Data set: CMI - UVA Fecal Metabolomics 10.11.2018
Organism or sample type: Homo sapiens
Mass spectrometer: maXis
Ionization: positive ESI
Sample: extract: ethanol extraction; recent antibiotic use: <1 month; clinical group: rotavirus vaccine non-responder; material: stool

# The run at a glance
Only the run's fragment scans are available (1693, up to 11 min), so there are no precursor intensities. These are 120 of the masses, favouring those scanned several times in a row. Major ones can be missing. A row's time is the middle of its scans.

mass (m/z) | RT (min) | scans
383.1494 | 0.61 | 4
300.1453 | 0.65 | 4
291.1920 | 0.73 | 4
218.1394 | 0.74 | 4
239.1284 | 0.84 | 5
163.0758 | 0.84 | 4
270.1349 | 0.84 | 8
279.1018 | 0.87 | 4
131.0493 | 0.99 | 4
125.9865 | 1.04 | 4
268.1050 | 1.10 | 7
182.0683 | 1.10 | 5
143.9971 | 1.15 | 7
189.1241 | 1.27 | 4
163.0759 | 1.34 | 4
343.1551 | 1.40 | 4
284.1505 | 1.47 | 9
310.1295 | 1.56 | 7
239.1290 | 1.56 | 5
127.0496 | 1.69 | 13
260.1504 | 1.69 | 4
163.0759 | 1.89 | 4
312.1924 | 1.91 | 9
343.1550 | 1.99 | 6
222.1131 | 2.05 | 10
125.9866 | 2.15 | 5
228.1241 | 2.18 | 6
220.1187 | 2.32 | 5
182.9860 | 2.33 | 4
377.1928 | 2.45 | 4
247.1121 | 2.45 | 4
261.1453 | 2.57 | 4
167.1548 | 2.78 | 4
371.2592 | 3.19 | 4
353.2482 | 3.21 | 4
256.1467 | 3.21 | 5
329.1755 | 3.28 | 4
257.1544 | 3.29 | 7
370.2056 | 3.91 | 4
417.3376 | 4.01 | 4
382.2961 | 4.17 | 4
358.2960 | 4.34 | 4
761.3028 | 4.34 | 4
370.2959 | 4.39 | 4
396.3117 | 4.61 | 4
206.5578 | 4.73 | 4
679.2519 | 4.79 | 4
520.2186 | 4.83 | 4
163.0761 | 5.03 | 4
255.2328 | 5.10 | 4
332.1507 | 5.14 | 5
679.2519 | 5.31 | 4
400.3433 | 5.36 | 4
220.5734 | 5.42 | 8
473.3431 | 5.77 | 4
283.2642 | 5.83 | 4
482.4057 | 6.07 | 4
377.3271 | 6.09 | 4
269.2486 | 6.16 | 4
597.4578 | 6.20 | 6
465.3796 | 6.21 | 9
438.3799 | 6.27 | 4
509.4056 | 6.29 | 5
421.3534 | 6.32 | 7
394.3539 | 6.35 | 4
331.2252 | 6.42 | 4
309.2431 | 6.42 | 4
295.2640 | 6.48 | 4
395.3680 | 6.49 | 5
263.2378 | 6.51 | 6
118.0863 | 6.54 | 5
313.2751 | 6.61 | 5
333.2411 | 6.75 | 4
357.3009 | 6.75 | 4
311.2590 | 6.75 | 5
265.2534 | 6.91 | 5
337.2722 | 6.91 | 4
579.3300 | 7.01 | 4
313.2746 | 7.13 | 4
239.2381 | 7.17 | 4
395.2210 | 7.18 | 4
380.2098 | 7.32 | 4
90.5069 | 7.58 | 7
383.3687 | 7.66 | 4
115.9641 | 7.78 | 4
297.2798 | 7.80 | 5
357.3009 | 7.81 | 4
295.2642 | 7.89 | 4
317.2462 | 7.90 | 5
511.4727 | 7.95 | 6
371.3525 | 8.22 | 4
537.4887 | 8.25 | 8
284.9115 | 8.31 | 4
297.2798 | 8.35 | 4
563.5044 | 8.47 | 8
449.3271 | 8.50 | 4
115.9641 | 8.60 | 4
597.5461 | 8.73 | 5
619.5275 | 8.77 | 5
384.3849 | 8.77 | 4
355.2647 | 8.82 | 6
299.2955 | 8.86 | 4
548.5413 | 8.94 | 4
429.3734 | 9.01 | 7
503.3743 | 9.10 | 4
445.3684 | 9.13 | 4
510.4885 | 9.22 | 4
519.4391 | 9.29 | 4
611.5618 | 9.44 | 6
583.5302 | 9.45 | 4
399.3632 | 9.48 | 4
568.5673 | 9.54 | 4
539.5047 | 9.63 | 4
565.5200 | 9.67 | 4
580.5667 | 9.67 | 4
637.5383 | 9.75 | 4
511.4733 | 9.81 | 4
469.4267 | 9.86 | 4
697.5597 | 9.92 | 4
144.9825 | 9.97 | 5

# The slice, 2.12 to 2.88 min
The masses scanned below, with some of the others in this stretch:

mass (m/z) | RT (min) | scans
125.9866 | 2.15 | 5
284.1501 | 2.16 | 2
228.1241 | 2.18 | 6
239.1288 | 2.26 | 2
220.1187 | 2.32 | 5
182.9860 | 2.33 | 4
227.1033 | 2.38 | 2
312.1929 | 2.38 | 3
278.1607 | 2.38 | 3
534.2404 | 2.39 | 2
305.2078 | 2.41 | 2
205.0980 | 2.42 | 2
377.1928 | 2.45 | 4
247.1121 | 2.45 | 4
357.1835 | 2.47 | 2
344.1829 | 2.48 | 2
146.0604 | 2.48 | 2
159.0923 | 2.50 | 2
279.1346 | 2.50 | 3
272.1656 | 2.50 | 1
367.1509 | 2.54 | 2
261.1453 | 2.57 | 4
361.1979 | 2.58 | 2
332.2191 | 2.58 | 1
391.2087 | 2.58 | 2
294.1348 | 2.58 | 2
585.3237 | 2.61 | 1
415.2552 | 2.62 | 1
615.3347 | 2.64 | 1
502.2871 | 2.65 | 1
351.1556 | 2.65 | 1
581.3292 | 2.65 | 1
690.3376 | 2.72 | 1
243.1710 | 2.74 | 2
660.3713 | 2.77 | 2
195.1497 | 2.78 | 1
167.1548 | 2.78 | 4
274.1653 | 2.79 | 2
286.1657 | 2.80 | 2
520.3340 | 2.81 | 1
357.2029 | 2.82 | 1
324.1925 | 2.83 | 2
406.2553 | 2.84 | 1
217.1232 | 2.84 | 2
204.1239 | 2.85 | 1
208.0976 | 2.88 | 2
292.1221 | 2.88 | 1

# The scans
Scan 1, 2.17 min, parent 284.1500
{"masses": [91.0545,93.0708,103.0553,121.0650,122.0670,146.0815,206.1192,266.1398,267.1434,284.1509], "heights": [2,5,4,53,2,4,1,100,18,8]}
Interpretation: Likely formula C14H21NO5 ([M+H]+, ion C14H22NO5+). Estimated probability 0.91.
Peak assignments:
  93.0708 C7H9+
  121.0650 C8H9O+
  146.0815 C6H12NO3+
  266.1398 C14H20NO4+ loss of H2O
  284.1509 C14H22NO5+ (precursor)

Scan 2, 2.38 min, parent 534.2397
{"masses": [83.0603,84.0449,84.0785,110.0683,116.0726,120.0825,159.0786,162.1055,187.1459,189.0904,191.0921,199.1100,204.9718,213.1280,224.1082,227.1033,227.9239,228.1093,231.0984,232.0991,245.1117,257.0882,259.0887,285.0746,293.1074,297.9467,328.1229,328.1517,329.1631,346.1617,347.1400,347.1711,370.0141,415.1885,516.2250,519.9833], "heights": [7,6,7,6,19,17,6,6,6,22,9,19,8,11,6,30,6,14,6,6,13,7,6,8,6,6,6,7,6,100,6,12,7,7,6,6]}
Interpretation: By mass alone: 84.0449 C4H6NO+, 83.0603 C4H7N2+.

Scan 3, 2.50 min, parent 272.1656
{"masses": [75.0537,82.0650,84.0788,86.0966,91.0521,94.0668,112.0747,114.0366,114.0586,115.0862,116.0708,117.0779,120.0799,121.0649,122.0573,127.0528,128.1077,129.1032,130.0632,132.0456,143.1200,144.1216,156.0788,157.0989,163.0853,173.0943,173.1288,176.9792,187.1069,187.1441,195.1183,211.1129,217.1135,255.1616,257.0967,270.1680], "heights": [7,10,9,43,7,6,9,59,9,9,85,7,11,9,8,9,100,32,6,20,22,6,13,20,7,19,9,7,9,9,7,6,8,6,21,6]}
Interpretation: Best ion formula, uncertain: C17H22NO2+. Estimated probability 0.56.
Peak assignments:
  82.0650 C5H8N+
  86.0966 C5H12N+
  116.0708 C5H10NO2+
  121.0649 C8H9O+
  128.1077 C7H14NO+
  132.0456 C8H6NO+
  211.1129 C15H15O+ loss of C2H7NO

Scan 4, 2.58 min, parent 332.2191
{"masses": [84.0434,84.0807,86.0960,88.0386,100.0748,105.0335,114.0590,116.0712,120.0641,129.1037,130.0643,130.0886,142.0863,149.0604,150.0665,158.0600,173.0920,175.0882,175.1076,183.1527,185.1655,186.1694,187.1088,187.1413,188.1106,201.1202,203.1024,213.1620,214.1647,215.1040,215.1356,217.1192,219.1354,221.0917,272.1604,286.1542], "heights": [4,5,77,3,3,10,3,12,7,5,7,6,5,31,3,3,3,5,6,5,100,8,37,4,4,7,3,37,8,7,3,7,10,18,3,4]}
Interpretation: Likely formula C15H29N3O5 ([M+H]+, ion C15H30N3O5+). Estimated probability 0.76.
Peak assignments:
  84.0807 C5H10N+
  86.0960 C5H12N+
  105.0335 C7H5O+
  116.0712 C5H10NO2+
  142.0863 C7H12NO2+
  149.0604 C9H9O2+
  175.1076 C7H15N2O3+
  185.1655 C10H21N2O+
  187.1088 C8H15N2O3+
  215.1040 C9H15N2O4+
  217.1192 C9H17N2O4+
  219.1354 C9H19N2O4+
Candidates for C15H29N3O5 [M+H]+, with the chance of each:
  Ile-Val-Thr, CCC(C)C(N)C(=O)NC(C(=O)NC(C(=O)O)C(C)O)C(C)C 14%
  Leu-Val-Thr, CC(C)CC(N)C(=O)NC(C(=O)NC(C(=O)O)C(C)O)C(C)C 6%
  Val-Ile-Thr, CCC(C)C(NC(=O)C(N)C(C)C)C(=O)NC(C(=O)O)C(C)O 4%
  Ile-Leu-Ser, CCC(C)C(N)C(=O)NC(CC(C)C)C(=O)NC(CO)C(=O)O 3%
  Val-Leu-Thr, CC(C)CC(NC(=O)C(N)C(C)C)C(=O)NC(C(=O)O)C(C)O 3%
  other 70%

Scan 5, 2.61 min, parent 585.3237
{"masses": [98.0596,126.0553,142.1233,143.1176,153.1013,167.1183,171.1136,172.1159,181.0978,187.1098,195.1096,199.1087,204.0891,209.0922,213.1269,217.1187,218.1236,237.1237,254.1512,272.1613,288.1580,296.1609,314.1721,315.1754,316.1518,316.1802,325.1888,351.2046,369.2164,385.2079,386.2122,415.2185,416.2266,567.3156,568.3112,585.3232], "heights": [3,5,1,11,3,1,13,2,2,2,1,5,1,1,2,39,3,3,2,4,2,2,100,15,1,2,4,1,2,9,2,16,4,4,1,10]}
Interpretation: Likely formula C26H44N6O9 ([M+H]+, ion C26H45N6O9+). Estimated probability 0.96.
Peak assignments:
  126.0553 C6H8NO2+
  143.1176 C7H15N2O+
  171.1136 C8H15N2O2+
  199.1087 C9H15N2O3+
  217.1187 C9H17N2O4+
  314.1721 C14H24N3O5+
  385.2079 C17H29N4O6+
  415.2185 C18H31N4O7+
  585.3232 C26H45N6O9+ (precursor)
Candidates for C26H44N6O9 [M+H]+, with the chance of each:
  CC(N)C(=O)NC(C(=O)NC(C(=O)N1CCCC1C(=O)N1CCCC1C(=O)NC(C(=O)O)C(C)O)C(C)O)C(C)C (in silico) 15%
  other 85%

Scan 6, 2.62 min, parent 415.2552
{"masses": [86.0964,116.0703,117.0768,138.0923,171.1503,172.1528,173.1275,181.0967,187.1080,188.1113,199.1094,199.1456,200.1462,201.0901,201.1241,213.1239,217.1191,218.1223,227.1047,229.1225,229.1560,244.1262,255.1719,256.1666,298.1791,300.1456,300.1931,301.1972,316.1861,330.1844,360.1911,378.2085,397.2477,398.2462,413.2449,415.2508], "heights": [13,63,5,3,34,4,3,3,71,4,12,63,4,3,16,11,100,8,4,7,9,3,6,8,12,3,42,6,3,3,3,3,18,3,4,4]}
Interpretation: Likely formula C19H34N4O6 ([M+H]+, ion C19H35N4O6+). Estimated probability 0.98.
Peak assignments:
  86.0964 C5H12N+
  116.0703 C5H10NO2+
  171.1503 C9H19N2O+
  187.1080 C8H15N2O3+
  201.1241 C9H17N2O3+
  213.1239 C10H17N2O3+
  217.1191 C9H17N2O4+
  229.1560 C11H21N2O3+
  255.1719 C13H23N2O3+
  256.1666 C12H22N3O3+
  300.1931 C14H26N3O4+
Candidates for C19H34N4O6 [M+H]+, with the chance of each:
  CC(C)C(N)C(=O)NC(C(=O)NC(C(=O)N1CCCC1C(=O)O)C(C)O)C(C)C (in silico) 14%
  other 86%

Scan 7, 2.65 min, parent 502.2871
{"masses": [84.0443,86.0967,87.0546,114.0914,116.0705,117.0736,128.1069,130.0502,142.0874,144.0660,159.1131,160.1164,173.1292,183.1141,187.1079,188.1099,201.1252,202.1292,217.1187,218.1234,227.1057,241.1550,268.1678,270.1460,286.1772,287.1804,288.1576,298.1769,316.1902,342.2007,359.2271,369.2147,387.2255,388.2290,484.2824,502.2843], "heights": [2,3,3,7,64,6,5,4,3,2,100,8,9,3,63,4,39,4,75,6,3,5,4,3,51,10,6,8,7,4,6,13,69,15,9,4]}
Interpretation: Likely formula C22H39N5O8 ([M+H]+, ion C22H40N5O8+). Estimated probability 0.99.
Peak assignments:
  114.0914 C6H12NO+
  116.0705 C5H10NO2+
  128.1069 C7H14NO+
  159.1131 C7H15N2O2+
  173.1292 C8H17N2O2+
  187.1079 C8H15N2O3+
  217.1187 C9H17N2O4+
  241.1550 C12H21N2O3+
  286.1772 C13H24N3O4+
  298.1769 C14H24N3O4+
  316.1902 C19H26NO3+
  369.2147 C17H29N4O5+
  387.2255 C17H31N4O6+
  502.2843 C22H40N5O8+ (precursor)
Candidates for C22H39N5O8 [M+H]+, with the chance of each:
  CC(C)C(NC(=O)C(N)CO)C(=O)NC(C(=O)NC(C(=O)N1CCCC1C(=O)O)C(C)O)C(C)C 34%
  other 66%

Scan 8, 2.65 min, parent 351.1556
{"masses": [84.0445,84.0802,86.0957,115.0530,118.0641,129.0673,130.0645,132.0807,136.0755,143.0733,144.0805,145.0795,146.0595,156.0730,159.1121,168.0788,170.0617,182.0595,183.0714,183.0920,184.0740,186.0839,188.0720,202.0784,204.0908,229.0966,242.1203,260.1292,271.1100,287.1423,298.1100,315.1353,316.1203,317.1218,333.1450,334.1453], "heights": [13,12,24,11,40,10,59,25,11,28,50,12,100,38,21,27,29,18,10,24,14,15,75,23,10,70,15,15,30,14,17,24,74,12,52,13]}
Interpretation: Likely formula C17H22N2O6 ([M+H]+, ion C17H23N2O6+). Estimated probability 0.96.
Peak assignments:
  84.0445 C4H6NO+
  84.0802 C5H10N+
  86.0957 C5H12N+
  130.0645 C9H8N+
  132.0807 C9H10N+
  136.0755 C8H10NO+
  143.0733 C10H9N+•
  144.0805 C10H10N+
  146.0595 C9H8NO+
  168.0788 C9H12O3+•
  182.0595 C12H8NO+
  183.0920 C12H11N2+
  202.0784 C16H10+•
  229.0966 C13H13N2O2+
  260.1292 C15H18NO3+ loss of C2H5NO3
  315.1353 C17H19N2O4+ loss of 2 H2O
  333.1450 C17H21N2O5+ loss of H2O

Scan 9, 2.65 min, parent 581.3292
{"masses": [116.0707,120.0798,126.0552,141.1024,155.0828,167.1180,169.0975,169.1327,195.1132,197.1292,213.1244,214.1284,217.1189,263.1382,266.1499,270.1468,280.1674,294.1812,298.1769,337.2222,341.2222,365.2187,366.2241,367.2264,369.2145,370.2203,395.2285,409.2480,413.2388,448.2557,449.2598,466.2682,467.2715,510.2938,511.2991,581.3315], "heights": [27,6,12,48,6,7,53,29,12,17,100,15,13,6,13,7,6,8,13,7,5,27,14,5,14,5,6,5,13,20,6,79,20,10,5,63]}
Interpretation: Likely formula C27H44N6O8 ([M+H]+, ion C27H45N6O8+). Estimated probability 0.96.
Peak assignments:
  116.0707 C5H10NO2+
  126.0552 C6H8NO2+
  141.1024 C7H13N2O+
  167.1180 C9H15N2O+
  169.0975 C8H13N2O2+
  195.1132 C10H15N2O2+
  197.1292 C10H17N2O2+
  213.1244 C10H17N2O3+
  266.1499 C13H20N3O3+
  294.1812 C15H24N3O3+
  298.1769 C14H24N3O4+
  337.2222 C16H33O7+
  341.2222 C21H29N2O2+
  366.2241 C15H32N3O7+
  369.2145 C17H29N4O5+
  395.2285 C19H31N4O5+
  409.2480 C25H33N2O3+
  413.2388 C19H33N4O6+
  448.2557 C22H34N5O5+
  510.2938 C24H40N5O7+ loss of C3H5NO
  581.3315 C27H45N6O8+ (precursor)
Candidates for C27H44N6O8 [M+H]+, with the chance of each:
  CC(N)C(=O)N1CCCC1C(=O)N1CCCC1C(=O)NC(C(=O)NC(C(=O)N1CCCC1C(=O)O)C(C)O)C(C)C (in silico) 17%
  other 83%

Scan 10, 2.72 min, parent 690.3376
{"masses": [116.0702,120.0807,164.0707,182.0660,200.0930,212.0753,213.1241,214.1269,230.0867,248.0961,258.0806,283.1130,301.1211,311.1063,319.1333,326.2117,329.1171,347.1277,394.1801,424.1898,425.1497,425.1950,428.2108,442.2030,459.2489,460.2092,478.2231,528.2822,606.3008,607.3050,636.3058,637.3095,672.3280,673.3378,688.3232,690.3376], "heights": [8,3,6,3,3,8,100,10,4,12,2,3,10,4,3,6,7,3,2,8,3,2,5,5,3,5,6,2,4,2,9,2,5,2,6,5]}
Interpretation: Level 4: C37H42F3N7O3 | [M+H]+.
Peak assignments:
  116.0702 C5H10NO2+
  164.0707 C9H10NO2+
  213.1241 C10H17N2O3+
  442.2030 C26H25FN5O+
  636.3058 C37H37F3N7+ loss of 3 H2O
  672.3280 C37H41F3N7O2+ loss of H2O
  690.3376 C37H43F3N7O3+ (precursor)

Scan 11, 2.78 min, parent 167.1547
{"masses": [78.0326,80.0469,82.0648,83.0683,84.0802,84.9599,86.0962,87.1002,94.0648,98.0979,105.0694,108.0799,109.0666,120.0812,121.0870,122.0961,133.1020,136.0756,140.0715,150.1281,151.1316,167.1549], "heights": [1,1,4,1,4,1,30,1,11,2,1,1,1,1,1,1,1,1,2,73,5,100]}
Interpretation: Composition C10H19N2+; not identified further. Estimated probability 1.00.
Peak assignments:
  82.0648 C5H8N+ loss of C5H11N
  84.0802 C5H10N+ loss of C5H9N
  86.0962 C5H12N+ loss of C5H7N
  94.0648 C6H8N+ loss of C4H11N
  150.1281 C10H16N+ loss of NH3
  167.1549 C10H19N2+ (precursor)

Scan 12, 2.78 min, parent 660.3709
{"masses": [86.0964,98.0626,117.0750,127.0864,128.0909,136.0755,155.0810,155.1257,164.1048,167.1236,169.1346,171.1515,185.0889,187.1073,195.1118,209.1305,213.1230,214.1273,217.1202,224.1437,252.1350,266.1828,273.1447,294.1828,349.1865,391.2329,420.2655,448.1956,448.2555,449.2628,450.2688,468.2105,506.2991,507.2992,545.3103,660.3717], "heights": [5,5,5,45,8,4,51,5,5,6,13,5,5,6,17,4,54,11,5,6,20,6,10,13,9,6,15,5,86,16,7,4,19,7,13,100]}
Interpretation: Likely formula C32H49N7O8 ([M+H]+, ion C32H50N7O8+). Estimated probability 0.93. Likely class: Polypeptides.
Peak assignments:
  86.0964 C5H12N+
  127.0864 C6H11N2O+
  136.0755 C8H10NO+
  155.0810 C7H11N2O2+
  169.1346 C9H17N2O+
  187.1073 C8H15N2O3+
  195.1118 C8H13N5O+•
  213.1230 C10H17N2O3+
  217.1202 C10H13N6+
  224.1437 C16H18N+
  252.1350 C12H18N3O3+
  266.1828 C9H24N5O4+
  273.1447 C12H21N2O5+
  420.2655 C26H34N3O2+
  448.2555 C22H34N5O5+
  449.2628 C19H37N4O8+
  468.2105 C20H30N5O8+
  506.2991 C25H40N5O6+
  660.3717 C32H50N7O8+ (precursor)
Candidates for C32H49N7O8 [M+H]+, with the chance of each:
  CC(C)C(NC(=O)C1CCCN1C(=O)C1CCCN1C(=O)C1CCCN1C(=O)CN)C(=O)N1CCCC1C(=O)N1CCCC1C(=O)O (in silico) 15%
  other 85%

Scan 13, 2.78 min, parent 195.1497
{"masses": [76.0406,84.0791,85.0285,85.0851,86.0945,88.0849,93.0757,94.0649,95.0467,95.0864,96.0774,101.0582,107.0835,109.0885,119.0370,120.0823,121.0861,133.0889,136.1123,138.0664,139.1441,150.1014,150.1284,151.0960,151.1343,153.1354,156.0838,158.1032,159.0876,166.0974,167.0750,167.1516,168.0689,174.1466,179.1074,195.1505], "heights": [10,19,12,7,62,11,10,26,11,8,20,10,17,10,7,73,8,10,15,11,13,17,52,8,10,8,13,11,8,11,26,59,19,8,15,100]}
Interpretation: Best ion formula, uncertain: C11H19N2O+.

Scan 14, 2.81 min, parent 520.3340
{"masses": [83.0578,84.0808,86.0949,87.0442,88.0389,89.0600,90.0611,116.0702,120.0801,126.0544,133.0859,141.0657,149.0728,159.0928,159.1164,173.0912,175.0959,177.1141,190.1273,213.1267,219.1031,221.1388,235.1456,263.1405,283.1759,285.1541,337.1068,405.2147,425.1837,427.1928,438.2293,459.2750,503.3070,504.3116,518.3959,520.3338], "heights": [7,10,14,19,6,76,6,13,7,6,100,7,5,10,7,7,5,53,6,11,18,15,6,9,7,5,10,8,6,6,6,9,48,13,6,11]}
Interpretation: Composition C22H50NO12+; not identified further. Estimated probability 1.00.
Peak assignments:
  87.0442 C4H7O2+
  89.0600 C4H9O2+
  133.0859 C6H13O3+
  159.1164 C12H15+
  175.0959 C8H15O4+
  177.1141 C11H15NO+•
  213.1267 C15H17O+
  221.1388 C10H21O5+
  283.1759 C12H27O7+
  285.1541 C11H25O8+
  503.3070 C22H47O12+ loss of NH3
  520.3338 C22H50NO12+ (precursor)

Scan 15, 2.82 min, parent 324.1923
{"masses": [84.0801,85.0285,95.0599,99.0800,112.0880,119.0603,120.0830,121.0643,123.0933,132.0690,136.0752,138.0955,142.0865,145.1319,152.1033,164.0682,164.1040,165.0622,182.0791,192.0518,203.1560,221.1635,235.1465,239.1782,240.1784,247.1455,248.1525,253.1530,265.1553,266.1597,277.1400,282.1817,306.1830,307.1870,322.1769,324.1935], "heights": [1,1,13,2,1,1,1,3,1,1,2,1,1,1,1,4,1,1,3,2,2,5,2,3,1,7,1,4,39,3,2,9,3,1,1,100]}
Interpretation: Best ion formula, uncertain: C16H26N3O4+. Estimated probability 0.83.
Peak assignments:
  95.0599 C5H7N2+
  99.0800 C6H11O+
  121.0643 C8H9O+
  136.0752 C8H10NO+
  247.1455 C14H19N2O2+ loss of C2H7NO2
  265.1553 C14H21N2O3+ loss of C2H5NO
  282.1817 C14H24N3O3+ loss of C2H2O
  306.1830 C16H24N3O3+ loss of H2O
  324.1935 C16H26N3O4+ (precursor)

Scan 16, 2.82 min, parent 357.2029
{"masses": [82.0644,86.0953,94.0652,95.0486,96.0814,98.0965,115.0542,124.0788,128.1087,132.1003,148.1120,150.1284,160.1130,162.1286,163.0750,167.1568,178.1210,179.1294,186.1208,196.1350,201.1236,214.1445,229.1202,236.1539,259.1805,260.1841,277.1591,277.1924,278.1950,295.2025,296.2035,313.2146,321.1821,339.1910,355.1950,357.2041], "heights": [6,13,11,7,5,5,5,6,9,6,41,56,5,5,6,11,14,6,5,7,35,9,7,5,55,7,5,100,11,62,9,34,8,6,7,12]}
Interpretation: Best ion formula, uncertain: C17H29N2O6+. Estimated probability 0.59.
Peak assignments:
  82.0644 C5H8N+
  94.0652 C6H8N+
  95.0486 C6H7O+
  96.0814 C6H10N+
  98.0965 C6H12N+
  115.0542 C9H7+
  148.1120 C10H14N+
  150.1284 C10H16N+
  160.1130 C11H14N+
  162.1286 C11H16N+
  163.0750 C10H11O2+
  201.1236 C9H17N2O3+
  214.1445 C11H20NO3+
  259.1805 C16H23N2O+
  277.1924 C16H25N2O2+ loss of CH4O4
  295.2025 C16H27N2O3+ loss of CH2O3
  321.1821 C17H25N2O4+ loss of 2 H2O
  339.1910 C17H27N2O5+ loss of H2O
  357.2041 C17H29N2O6+ (precursor)

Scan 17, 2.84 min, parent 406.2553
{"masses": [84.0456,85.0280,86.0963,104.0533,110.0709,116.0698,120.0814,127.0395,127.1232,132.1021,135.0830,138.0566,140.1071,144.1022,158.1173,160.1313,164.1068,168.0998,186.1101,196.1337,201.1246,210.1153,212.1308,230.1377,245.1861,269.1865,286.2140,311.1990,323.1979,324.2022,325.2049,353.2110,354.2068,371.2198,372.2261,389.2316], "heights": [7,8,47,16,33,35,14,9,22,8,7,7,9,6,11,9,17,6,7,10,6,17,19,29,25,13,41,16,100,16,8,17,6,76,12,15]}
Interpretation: Best ion formula, uncertain: C18H36N3O7+. Estimated probability 0.53.
Peak assignments:
  85.0280 C4H5O2+
  86.0963 C5H12N+
  110.0709 C5H8N3+
  116.0698 C5H10NO2+
  120.0814 C8H10N+
  127.0395 C6H7O3+
  127.1232 C7H15N2+
  132.1021 C6H14NO2+
  140.1071 C8H14NO+
  144.1022 C7H14NO2+
  158.1173 C8H16NO2+
  164.1068 C10H14NO+
  196.1337 C11H18NO2+
  201.1246 C9H17N2O3+
  210.1153 C14H14N2+•
  212.1308 C14H16N2+•
  245.1861 C12H25N2O3+
  269.1865 C14H25N2O3+
  286.2140 C14H28N3O3+
  323.1979 C17H27N2O4+
  371.2198 C18H31N2O6+ loss of H2O + NH3

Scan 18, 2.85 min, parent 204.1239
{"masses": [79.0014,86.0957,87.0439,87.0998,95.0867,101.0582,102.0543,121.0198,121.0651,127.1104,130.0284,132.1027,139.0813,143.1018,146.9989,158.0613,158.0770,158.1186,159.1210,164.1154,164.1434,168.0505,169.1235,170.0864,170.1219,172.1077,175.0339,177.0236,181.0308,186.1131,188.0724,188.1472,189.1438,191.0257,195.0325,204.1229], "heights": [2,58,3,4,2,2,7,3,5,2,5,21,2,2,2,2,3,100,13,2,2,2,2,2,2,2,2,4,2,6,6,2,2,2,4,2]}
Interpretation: Composition C9H18NO4+; not identified further. A better scan would help confirm this. Estimated probability 0.98.
Peak assignments:
  86.0957 C5H12N+
  102.0543 C4H8NO2+
  121.0651 C8H9O+
  132.1027 C6H14NO2+ loss of C3H4O2
  158.1186 C8H16NO2+ loss of CH2O2
  186.1131 C9H16NO3+ loss of H2O
  204.1229 C9H18NO4+ (precursor)

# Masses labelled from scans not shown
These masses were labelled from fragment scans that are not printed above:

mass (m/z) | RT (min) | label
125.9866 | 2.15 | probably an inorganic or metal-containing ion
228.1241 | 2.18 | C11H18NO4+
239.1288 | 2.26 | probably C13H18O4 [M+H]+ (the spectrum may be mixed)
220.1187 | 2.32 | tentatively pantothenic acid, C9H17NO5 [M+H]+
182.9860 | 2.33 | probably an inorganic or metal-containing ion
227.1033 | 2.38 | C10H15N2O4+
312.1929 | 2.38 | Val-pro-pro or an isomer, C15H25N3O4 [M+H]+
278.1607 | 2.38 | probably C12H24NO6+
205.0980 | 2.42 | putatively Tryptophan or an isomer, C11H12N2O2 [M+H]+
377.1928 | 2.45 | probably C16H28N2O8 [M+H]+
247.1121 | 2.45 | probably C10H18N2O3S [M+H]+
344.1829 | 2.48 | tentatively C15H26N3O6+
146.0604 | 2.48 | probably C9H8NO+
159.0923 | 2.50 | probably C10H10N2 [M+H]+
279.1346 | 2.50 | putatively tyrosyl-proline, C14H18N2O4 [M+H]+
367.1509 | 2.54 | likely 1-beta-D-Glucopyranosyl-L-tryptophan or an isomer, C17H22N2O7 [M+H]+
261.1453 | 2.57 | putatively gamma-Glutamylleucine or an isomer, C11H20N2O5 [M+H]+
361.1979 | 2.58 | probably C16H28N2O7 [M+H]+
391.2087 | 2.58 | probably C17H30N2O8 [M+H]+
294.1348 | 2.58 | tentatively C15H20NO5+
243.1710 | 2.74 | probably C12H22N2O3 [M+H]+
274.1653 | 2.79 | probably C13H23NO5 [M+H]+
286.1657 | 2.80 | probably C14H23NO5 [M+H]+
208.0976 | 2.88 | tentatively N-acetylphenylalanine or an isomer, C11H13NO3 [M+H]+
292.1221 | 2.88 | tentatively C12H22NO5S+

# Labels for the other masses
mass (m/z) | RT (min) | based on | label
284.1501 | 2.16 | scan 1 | probably C14H21NO5 [M+H]+
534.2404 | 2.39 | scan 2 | not assigned
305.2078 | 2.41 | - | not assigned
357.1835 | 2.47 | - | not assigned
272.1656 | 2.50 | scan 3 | tentatively C17H22NO2+
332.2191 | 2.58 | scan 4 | probably C15H29N3O5 [M+H]+
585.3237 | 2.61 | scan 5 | probably C26H44N6O9 [M+H]+
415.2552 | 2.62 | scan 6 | probably C19H34N4O6 [M+H]+
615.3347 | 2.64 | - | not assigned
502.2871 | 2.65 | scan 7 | probably C22H39N5O8 [M+H]+
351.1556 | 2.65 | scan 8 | probably C17H22N2O6 [M+H]+
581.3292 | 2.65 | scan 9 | probably C27H44N6O8 [M+H]+
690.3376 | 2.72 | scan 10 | probably C37H42F3N7O3 [M+H]+
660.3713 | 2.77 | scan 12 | probably C32H49N7O8 [M+H]+
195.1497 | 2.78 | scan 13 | tentatively C11H19N2O+
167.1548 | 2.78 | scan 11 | C10H19N2+
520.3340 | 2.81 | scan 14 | C22H50NO12+
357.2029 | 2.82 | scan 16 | tentatively C17H29N2O6+
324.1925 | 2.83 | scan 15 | tentatively C16H26N3O4+
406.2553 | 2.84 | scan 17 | tentatively C18H36N3O7+
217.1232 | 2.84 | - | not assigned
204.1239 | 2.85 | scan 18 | probably C9H18NO4+